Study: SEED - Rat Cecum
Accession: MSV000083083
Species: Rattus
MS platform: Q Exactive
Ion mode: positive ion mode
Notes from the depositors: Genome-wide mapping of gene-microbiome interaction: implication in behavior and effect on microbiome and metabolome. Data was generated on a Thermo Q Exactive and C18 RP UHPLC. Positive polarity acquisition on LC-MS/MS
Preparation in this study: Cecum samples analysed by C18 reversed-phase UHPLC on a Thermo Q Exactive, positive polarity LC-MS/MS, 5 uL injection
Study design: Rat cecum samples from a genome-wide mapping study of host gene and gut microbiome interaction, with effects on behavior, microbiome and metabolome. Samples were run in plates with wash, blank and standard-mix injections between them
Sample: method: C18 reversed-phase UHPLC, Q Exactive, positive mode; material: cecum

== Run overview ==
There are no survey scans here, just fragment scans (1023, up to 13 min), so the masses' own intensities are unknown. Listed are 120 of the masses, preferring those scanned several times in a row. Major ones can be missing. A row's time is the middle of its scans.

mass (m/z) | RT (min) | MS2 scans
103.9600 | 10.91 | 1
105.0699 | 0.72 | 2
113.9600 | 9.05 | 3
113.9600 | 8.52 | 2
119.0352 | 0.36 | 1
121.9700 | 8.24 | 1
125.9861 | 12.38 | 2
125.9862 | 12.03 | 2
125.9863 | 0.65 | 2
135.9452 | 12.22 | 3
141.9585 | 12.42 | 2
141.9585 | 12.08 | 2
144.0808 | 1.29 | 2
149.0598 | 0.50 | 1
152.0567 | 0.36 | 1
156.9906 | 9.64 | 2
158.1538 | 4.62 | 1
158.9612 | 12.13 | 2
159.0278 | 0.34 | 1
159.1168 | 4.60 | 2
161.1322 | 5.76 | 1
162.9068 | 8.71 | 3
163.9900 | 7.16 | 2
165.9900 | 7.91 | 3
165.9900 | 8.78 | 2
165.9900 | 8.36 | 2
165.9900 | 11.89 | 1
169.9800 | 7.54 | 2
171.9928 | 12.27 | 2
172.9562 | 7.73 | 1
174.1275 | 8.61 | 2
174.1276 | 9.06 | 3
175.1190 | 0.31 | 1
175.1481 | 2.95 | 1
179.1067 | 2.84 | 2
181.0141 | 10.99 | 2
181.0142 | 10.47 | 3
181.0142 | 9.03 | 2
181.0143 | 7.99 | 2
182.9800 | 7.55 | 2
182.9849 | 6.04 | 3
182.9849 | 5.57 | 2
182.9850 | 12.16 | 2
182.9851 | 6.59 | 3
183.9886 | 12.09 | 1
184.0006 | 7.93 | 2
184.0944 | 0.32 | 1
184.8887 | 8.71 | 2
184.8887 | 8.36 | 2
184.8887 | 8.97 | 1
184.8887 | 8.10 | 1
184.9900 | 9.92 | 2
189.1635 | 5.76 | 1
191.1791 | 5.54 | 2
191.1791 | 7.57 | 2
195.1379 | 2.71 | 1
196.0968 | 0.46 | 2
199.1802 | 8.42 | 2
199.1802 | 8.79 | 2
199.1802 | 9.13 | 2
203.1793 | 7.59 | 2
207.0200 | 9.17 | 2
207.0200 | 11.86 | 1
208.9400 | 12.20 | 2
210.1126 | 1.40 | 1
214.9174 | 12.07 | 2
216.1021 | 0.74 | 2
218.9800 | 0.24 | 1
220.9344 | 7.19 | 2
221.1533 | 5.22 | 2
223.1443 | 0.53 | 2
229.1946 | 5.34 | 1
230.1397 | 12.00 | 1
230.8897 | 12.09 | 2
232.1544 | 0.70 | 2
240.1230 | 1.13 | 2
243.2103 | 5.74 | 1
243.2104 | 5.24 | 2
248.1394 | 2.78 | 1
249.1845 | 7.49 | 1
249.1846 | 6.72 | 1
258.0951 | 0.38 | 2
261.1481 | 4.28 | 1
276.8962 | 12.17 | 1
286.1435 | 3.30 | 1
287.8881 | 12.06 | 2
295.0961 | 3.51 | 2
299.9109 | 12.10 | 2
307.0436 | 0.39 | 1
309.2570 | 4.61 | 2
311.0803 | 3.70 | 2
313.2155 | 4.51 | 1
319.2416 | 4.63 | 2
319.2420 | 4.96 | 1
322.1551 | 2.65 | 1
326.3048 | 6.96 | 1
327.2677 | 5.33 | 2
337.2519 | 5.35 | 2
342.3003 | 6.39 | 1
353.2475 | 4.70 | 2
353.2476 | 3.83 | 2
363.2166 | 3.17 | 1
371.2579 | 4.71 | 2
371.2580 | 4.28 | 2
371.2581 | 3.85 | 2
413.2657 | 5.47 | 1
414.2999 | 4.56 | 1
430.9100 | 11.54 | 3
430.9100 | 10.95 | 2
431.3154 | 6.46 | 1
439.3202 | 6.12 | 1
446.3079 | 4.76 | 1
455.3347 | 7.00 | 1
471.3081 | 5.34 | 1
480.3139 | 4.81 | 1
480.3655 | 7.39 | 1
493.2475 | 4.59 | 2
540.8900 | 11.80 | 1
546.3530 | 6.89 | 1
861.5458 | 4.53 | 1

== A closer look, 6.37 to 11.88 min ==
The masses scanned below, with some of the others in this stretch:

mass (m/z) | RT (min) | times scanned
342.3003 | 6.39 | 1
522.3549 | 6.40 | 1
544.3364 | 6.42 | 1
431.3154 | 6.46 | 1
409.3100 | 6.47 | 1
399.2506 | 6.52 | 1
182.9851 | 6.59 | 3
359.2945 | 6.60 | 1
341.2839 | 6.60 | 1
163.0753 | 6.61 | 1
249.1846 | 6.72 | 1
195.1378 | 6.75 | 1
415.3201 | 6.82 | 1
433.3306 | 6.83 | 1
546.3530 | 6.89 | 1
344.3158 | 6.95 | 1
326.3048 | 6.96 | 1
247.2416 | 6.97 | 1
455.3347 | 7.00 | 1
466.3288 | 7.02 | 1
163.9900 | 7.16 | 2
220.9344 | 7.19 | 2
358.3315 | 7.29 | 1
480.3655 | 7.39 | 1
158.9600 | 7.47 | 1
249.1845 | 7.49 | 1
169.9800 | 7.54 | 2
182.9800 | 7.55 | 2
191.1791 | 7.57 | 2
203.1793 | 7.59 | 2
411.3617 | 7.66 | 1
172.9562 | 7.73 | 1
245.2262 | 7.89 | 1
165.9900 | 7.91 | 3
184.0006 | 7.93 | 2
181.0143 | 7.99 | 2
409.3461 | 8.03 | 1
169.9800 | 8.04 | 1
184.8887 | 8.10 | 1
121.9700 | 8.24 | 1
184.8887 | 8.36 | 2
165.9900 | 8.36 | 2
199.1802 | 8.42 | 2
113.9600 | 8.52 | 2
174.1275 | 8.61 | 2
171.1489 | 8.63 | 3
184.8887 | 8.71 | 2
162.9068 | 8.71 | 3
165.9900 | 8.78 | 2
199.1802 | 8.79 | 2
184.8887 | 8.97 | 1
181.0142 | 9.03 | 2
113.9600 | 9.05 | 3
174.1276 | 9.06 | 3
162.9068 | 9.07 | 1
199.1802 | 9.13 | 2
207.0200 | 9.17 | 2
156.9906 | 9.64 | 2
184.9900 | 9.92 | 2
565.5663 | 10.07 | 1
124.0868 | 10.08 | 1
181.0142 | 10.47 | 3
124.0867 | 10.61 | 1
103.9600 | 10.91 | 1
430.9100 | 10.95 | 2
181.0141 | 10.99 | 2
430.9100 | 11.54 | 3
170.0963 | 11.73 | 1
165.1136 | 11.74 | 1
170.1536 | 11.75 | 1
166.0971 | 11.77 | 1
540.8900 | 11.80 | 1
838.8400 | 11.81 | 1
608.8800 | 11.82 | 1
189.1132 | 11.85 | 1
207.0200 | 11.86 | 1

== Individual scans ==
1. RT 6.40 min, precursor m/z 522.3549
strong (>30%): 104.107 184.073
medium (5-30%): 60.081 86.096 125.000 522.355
Fragments: 184.073 C5H15NO4P+, 104.107 C5H14NO+, 86.096 C5H12N+, 60.081 C3H10N+. LPC 18:1, C26H52NO7P, [M+H]+; lysophosphatidylcholine by its class-specific fragments.

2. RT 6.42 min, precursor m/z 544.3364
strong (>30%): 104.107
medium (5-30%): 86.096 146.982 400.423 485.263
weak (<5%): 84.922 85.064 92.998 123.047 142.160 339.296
Comes out with scan 1, and together they fit one molecule, C26H52NO7P, as [M+H]+ there and [M+Na]+ here. Fragment formulas: 485.263 C23H43NaO7P+, 146.982 C2H5NaO4P+, 104.107 C5H14NO+, 86.096 C5H12N+. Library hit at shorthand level: LPC 18:1 | C26H52NO7P | [M+Na]+.

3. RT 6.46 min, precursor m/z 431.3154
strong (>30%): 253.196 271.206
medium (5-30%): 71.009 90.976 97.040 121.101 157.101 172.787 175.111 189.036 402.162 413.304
Peaks explained: 413.304 C27H41O3+, 271.206 C19H27O+, 253.196 C19H25+, 157.101 C12H13+. Composition C27H43O4+; not identified further. Likely class: Steroids and steroid derivatives.

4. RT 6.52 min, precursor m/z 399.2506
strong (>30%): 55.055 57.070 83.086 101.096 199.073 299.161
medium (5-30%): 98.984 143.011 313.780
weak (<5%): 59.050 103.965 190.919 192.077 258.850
C18H39O7P, seen as [M+H]+; assigned to Tri(butoxyethyl)phosphate, CCCCOCCOP(=O)(OCCOCCCC)OCCOCCCC. Likely class: Organic phosphoric acids and derivatives.
Structure candidates for C18H39O7P [M+H]+, most likely first:
Tri(butoxyethyl)phosphate, CCCCOCCOP(=O)(OCCOCCCC)OCCOCCCC: 0.97
something else: 0.03

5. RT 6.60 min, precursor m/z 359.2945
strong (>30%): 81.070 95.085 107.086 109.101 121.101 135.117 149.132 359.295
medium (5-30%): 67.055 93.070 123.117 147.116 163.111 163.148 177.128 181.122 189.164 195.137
Assigned product ions: 135.117 C10H15+, 121.101 C9H13+, 95.085 C7H11+. [M+H-H2O]+, C24H40O3, CC(CCC(=O)O)C1CCC2C3CCC4CC(O)CCC4(C)C3CCC12C, Lithocholic acid [level 2]. (Steroids and steroid derivatives)

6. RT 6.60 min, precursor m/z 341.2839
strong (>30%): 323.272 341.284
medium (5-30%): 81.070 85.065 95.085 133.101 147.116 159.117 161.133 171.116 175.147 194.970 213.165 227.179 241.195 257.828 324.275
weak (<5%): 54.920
Fragments: 323.272 C24H35+, 85.065 C5H9O+, 81.070 C6H9+. Composition C24H37O+; not identified further. Likely class: Steroids and steroid derivatives.
Structure candidates, most likely first:
CC(CCC=O)C1CCC2C3CCC4CC(O)CCC4(C)C3=CCC12C as [M+H-H2O]+: 0.04
CC(=O)CCCC1CCC2C3CC=C4CC(O)CCC4(C)C3CCC12C as [M+H-H2O]+: 0.03
Lithocholic acid, CC(CCC(=O)O)C1CCC2C3CCC4CC(O)CCC4(C)C3CCC12C as [M+H-2H2O]+: 0.03
something else: 0.90

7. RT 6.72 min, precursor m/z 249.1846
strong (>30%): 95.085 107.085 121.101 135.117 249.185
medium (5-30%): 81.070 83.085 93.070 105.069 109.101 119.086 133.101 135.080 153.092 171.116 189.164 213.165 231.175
Assigned product ions: 189.164 C14H21+, 135.117 C10H15+, 133.101 C10H13+, 121.101 C9H13+, 107.085 C8H11+, 95.085 C7H11+. Composition C16H25O2+; not identified further.

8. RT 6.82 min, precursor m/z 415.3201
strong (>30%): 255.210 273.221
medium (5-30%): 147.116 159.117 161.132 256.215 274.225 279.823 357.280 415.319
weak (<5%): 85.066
Fragments: 357.280 C24H37O2+, 273.221 C19H29O+, 255.210 C19H27+, 161.132 C12H17+, 159.117 C12H15+, 147.116 C11H15+. Composition C27H43O3+; not identified further.

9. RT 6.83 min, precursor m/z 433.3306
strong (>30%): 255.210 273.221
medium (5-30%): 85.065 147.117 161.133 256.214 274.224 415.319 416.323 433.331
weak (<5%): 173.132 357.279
Assigned product ions: 273.221 C19H29O+, 255.210 C19H27+. Composition C27H45O4+; not identified further.

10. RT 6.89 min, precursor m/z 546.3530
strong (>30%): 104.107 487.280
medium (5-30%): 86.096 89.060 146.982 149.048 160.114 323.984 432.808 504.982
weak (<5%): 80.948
Assigned product ions: 487.280 C23H45NaO7P+, 146.982 C2H5NaO4P+, 104.107 C5H14NO+, 86.096 C5H12N+. Lipid LPC 18:0 (C26H54NO7P, [M+Na]+), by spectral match. Belongs to lysophosphatidylcholine.

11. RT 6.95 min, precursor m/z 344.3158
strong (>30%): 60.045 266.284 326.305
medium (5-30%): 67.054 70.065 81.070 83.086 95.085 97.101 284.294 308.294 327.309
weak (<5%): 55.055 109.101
Peaks explained: 326.305 C20H40NO2+, 266.284 C18H36N+, 60.045 C2H6NO+. [M+H]+ of Cer 20:0;O2, C20H41NO3.

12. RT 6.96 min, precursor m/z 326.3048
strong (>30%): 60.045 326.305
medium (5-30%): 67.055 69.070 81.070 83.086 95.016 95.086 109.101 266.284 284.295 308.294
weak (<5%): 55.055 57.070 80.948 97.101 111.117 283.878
Elutes with scan 11, and the two masses fit one molecule, C20H41NO3, as [M+H]+ there and [M+H-H2O]+ here. The ion is then C20H40NO2+.

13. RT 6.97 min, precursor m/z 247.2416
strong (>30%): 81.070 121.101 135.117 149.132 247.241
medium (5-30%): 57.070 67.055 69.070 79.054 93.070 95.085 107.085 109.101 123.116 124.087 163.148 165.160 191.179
Peaks explained: 135.117 C10H15+, 121.101 C9H13+. Composition C18H31+; not identified further.

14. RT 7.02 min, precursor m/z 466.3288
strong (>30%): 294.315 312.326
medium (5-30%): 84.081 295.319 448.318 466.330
Fragments: 448.318 C23H47NO5P+, 312.326 C20H42NO+, 294.315 C20H40N+, 84.081 C5H10N+. C23H49NO6P+; most likely C23H48NO6P as [M+H]+. No structure assigned. Likely class: Glycerophospholipids.
Structure candidates for C23H48NO6P [M+H]+, most likely first:
CCCCCCCCC=CCCCCCCCCNCCOP(=O)(O)OCC(O)CO (in silico): 0.09
something else: 0.91

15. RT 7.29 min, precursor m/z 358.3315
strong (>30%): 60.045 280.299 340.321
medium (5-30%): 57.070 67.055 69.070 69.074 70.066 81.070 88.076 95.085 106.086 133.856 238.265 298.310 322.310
Assigned product ions: 340.321 C21H42NO2+, 280.299 C19H38N+, 60.045 C2H6NO+. [M+H]+ of Cer 21:0;O2, C21H43NO3.

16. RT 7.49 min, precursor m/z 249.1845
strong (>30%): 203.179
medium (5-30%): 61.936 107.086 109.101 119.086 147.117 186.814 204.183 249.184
Peaks explained: 203.179 C15H23+, 119.086 C9H11+, 109.101 C8H13+, 107.086 C8H11+. Composition C16H25O2+; not identified further.

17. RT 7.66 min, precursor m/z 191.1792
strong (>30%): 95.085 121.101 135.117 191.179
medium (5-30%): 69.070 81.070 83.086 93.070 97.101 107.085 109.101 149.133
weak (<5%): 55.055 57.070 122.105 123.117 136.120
Composition C14H23+; not identified further.

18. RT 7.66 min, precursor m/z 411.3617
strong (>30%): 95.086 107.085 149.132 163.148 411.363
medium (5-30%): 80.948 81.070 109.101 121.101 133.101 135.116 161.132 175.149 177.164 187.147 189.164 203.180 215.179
Assigned product ions: 203.180 C15H23+, 177.164 C13H21+, 163.148 C12H19+, 149.132 C11H17+, 107.085 C8H11+, 95.086 C7H11+. Composition C29H47O+; not identified further. Likely class: Prenol lipids.

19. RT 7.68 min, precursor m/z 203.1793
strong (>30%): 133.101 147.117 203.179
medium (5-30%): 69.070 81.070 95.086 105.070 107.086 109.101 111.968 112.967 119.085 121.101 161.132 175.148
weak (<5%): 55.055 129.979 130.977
Fragment formulas: 147.117 C11H15+, 133.101 C10H13+, 119.085 C9H11+, 109.101 C8H13+, 105.070 C8H9+, 95.086 C7H11+. Composition C15H23+; not identified further.

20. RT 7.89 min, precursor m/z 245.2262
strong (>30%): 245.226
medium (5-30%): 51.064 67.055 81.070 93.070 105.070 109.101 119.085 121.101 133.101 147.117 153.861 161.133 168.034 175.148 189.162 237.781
Fragment formulas: 133.101 C10H13+, 121.101 C9H13+. Composition C18H29+; not identified further.

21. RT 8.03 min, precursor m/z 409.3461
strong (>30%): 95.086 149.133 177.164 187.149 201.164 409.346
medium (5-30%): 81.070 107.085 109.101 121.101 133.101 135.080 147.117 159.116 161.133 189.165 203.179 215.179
Peaks explained: 201.164 C15H21+, 187.149 C14H19+, 95.086 C7H11+. Composition C29H45O+; not identified further.

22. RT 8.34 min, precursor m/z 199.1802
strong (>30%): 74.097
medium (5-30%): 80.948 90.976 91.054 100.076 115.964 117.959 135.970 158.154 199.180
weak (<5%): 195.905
Fragment formulas: 158.154 C9H20NO+, 100.076 C5H10NO+, 91.054 C7H7+, 74.097 C4H12N+. C11H23N2O+; most likely C11H22N2O as [M+H]+. No structure assigned. Likely class: Organic carbonic acids and derivatives.
Structure candidates for C11H22N2O [M+H]+, most likely first:
3-cyclohexyl-1,1-diethylurea, CCN(CC)C(=O)NC1CCCCC1: 0.38
something else: 0.62

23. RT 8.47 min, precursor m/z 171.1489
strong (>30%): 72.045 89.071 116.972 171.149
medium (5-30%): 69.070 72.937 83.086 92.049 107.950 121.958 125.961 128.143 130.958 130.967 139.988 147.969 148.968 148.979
Assigned ions: 128.143 C8H18N+, 92.049 C6H6N+, 89.071 C3H9N2O+, 83.086 C6H11+, 72.045 C3H6NO+, 69.070 C5H9+. C9H19N2O+; most likely C9H18N2O as [M+H]+. No structure assigned.
Structure candidates for C9H18N2O [M+H]+, most likely first:
3-Cyclohexyl-1,1-dimethylurea, CN(C)C(=O)NC1CCCCC1: 0.31
something else: 0.69

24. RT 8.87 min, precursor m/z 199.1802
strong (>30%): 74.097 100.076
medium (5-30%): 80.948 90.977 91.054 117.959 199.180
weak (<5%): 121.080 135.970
Assigned product ions: 100.076 C5H10NO+, 91.054 C7H7+, 74.097 C4H12N+. C11H23N2O+; most likely C11H22N2O as [M+H]+. No structure assigned. Likely class: Organic carbonic acids and derivatives.
Structure candidates for C11H22N2O [M+H]+, most likely first:
3-cyclohexyl-1,1-diethylurea, CCN(CC)C(=O)NC1CCCCC1: 0.27
something else: 0.73

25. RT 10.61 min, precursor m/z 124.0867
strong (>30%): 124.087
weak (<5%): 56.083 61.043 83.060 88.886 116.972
Composition C6H10N3+; not identified further.

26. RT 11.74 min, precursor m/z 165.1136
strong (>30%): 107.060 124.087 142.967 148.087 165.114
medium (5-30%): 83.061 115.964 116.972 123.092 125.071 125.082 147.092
Assigned ions: 148.087 C8H10N3+, 124.087 C6H10N3+. Best ion formula, uncertain: C8H13N4+.

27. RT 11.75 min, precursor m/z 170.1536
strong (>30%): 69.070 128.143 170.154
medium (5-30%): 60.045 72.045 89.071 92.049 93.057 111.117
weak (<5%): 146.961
Peaks explained: 128.143 C8H18N+, 111.117 C8H15+, 72.045 C3H6NO+, 69.070 C5H9+, 60.045 C2H6NO+. Composition C10H20NO+; not identified further.

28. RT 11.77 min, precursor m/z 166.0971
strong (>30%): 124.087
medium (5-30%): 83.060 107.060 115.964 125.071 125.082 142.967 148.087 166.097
Fragment formulas: 148.087 C8H10N3+, 125.071 C6H9N2O+, 124.087 C6H10N3+, 83.060 C4H7N2+. C8H12N3O+; most likely C8H11N3O as [M+H]+. No structure assigned.
Structure candidates for C8H11N3O [M+H]+, most likely first:
N-(2,5-dimethylpyrimidin-4-yl)acetamide, CC(=O)Nc1nc(C)ncc1C (in silico): 0.09
CC(=O)Nc1cnc(C)nc1C (in silico): 0.04
CC(=O)Nc1nc(C)cnc1C (in silico): 0.04
something else: 0.83

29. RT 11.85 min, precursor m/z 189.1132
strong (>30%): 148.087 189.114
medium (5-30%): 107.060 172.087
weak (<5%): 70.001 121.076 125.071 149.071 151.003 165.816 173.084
Composition C10H13N4+; not identified further.

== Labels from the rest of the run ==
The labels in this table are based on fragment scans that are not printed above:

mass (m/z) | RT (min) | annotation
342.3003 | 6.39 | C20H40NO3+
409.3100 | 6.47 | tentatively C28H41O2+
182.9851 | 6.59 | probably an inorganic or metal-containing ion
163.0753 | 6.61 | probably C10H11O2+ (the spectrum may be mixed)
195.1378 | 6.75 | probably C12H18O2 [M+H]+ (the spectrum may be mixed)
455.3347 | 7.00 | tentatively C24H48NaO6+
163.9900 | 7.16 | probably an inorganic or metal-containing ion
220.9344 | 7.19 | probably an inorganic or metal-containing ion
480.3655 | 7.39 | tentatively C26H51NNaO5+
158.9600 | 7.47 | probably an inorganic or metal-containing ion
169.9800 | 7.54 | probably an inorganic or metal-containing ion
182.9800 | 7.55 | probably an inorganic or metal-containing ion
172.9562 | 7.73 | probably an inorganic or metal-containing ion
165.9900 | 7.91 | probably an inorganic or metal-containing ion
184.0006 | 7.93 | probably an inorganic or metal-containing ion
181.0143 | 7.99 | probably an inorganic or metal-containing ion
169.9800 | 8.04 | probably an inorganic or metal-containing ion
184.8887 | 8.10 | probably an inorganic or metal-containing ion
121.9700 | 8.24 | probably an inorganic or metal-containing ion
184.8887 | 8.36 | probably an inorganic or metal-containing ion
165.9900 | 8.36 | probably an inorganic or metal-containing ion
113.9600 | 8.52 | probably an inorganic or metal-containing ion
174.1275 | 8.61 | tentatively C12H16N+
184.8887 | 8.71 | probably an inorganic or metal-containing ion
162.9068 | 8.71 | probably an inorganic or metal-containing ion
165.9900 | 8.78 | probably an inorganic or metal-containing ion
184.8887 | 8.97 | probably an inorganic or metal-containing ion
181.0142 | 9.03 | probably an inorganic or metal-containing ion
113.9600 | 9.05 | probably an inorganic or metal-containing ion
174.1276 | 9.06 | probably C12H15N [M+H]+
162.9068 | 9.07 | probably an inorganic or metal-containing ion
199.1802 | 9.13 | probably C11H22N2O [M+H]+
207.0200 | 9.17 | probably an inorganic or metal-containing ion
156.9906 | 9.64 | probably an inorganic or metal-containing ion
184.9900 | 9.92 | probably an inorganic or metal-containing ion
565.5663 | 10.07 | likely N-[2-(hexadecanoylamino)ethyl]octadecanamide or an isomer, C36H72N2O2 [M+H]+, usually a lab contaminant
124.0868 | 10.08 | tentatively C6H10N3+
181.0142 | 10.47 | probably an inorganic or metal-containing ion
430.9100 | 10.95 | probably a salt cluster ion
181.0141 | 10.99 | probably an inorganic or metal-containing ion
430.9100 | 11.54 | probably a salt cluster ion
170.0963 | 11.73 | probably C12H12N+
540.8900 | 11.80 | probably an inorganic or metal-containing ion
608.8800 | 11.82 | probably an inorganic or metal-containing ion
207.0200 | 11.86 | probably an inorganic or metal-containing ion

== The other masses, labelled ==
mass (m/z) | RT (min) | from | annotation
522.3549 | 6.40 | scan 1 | LPC 18:1, C26H52NO7P [M+H]+
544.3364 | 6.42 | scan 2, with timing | probably [M+Na]+ of the molecule that gives 522.3549 (LPC 18:1)
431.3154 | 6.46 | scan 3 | C27H43O4+
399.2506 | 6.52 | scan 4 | Tri(butoxyethyl)phosphate, C18H39O7P [M+H]+, usually a lab contaminant
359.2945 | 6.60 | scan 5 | putatively Lithocholic acid, C24H40O3 [M+H-H2O]+
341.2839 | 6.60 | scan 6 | C24H37O+
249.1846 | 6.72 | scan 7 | C16H25O2+
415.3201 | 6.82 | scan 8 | C27H43O3+
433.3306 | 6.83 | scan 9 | C27H45O4+
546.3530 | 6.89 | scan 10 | putatively LPC 18:0, C26H54NO7P [M+Na]+
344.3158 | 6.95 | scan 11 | Cer 20:0;O2, C20H41NO3 [M+H]+
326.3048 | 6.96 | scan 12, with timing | probably [M+H-H2O]+ of the molecule that gives 344.3158 (Cer 20:0;O2)
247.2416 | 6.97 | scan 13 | C18H31+
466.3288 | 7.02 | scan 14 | probably C23H48NO6P [M+H]+
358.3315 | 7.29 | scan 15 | Cer 21:0;O2, C21H43NO3 [M+H]+
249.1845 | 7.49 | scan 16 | C16H25O2+
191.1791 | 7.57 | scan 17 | C14H23+
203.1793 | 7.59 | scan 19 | C15H23+
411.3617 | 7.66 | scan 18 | C29H47O+
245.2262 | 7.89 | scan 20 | C18H29+
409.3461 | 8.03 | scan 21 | C29H45O+
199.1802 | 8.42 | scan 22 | probably C11H22N2O [M+H]+
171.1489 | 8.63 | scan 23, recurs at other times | probably C9H18N2O [M+H]+ (perhaps background, or a peak's tail)
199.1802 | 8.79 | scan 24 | probably C11H22N2O [M+H]+
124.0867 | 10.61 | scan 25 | C6H10N3+
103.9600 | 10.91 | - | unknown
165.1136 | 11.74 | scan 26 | tentatively C8H13N4+
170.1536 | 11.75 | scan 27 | C10H20NO+
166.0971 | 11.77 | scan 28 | probably C8H11N3O [M+H]+
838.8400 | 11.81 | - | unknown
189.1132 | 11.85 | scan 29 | C10H13N4+

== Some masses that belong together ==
- At 6.40 min, 2 masses probably come from one molecule, LPC 18:1 (C26H52NO7P): 522.3549 [M+H]+ and 544.3364 [M+Na]+.
- At 6.95 min, 2 masses probably come from one molecule, Cer 20:0;O2 (C20H41NO3): 344.3158 [M+H]+ and 326.3048 [M+H-H2O]+.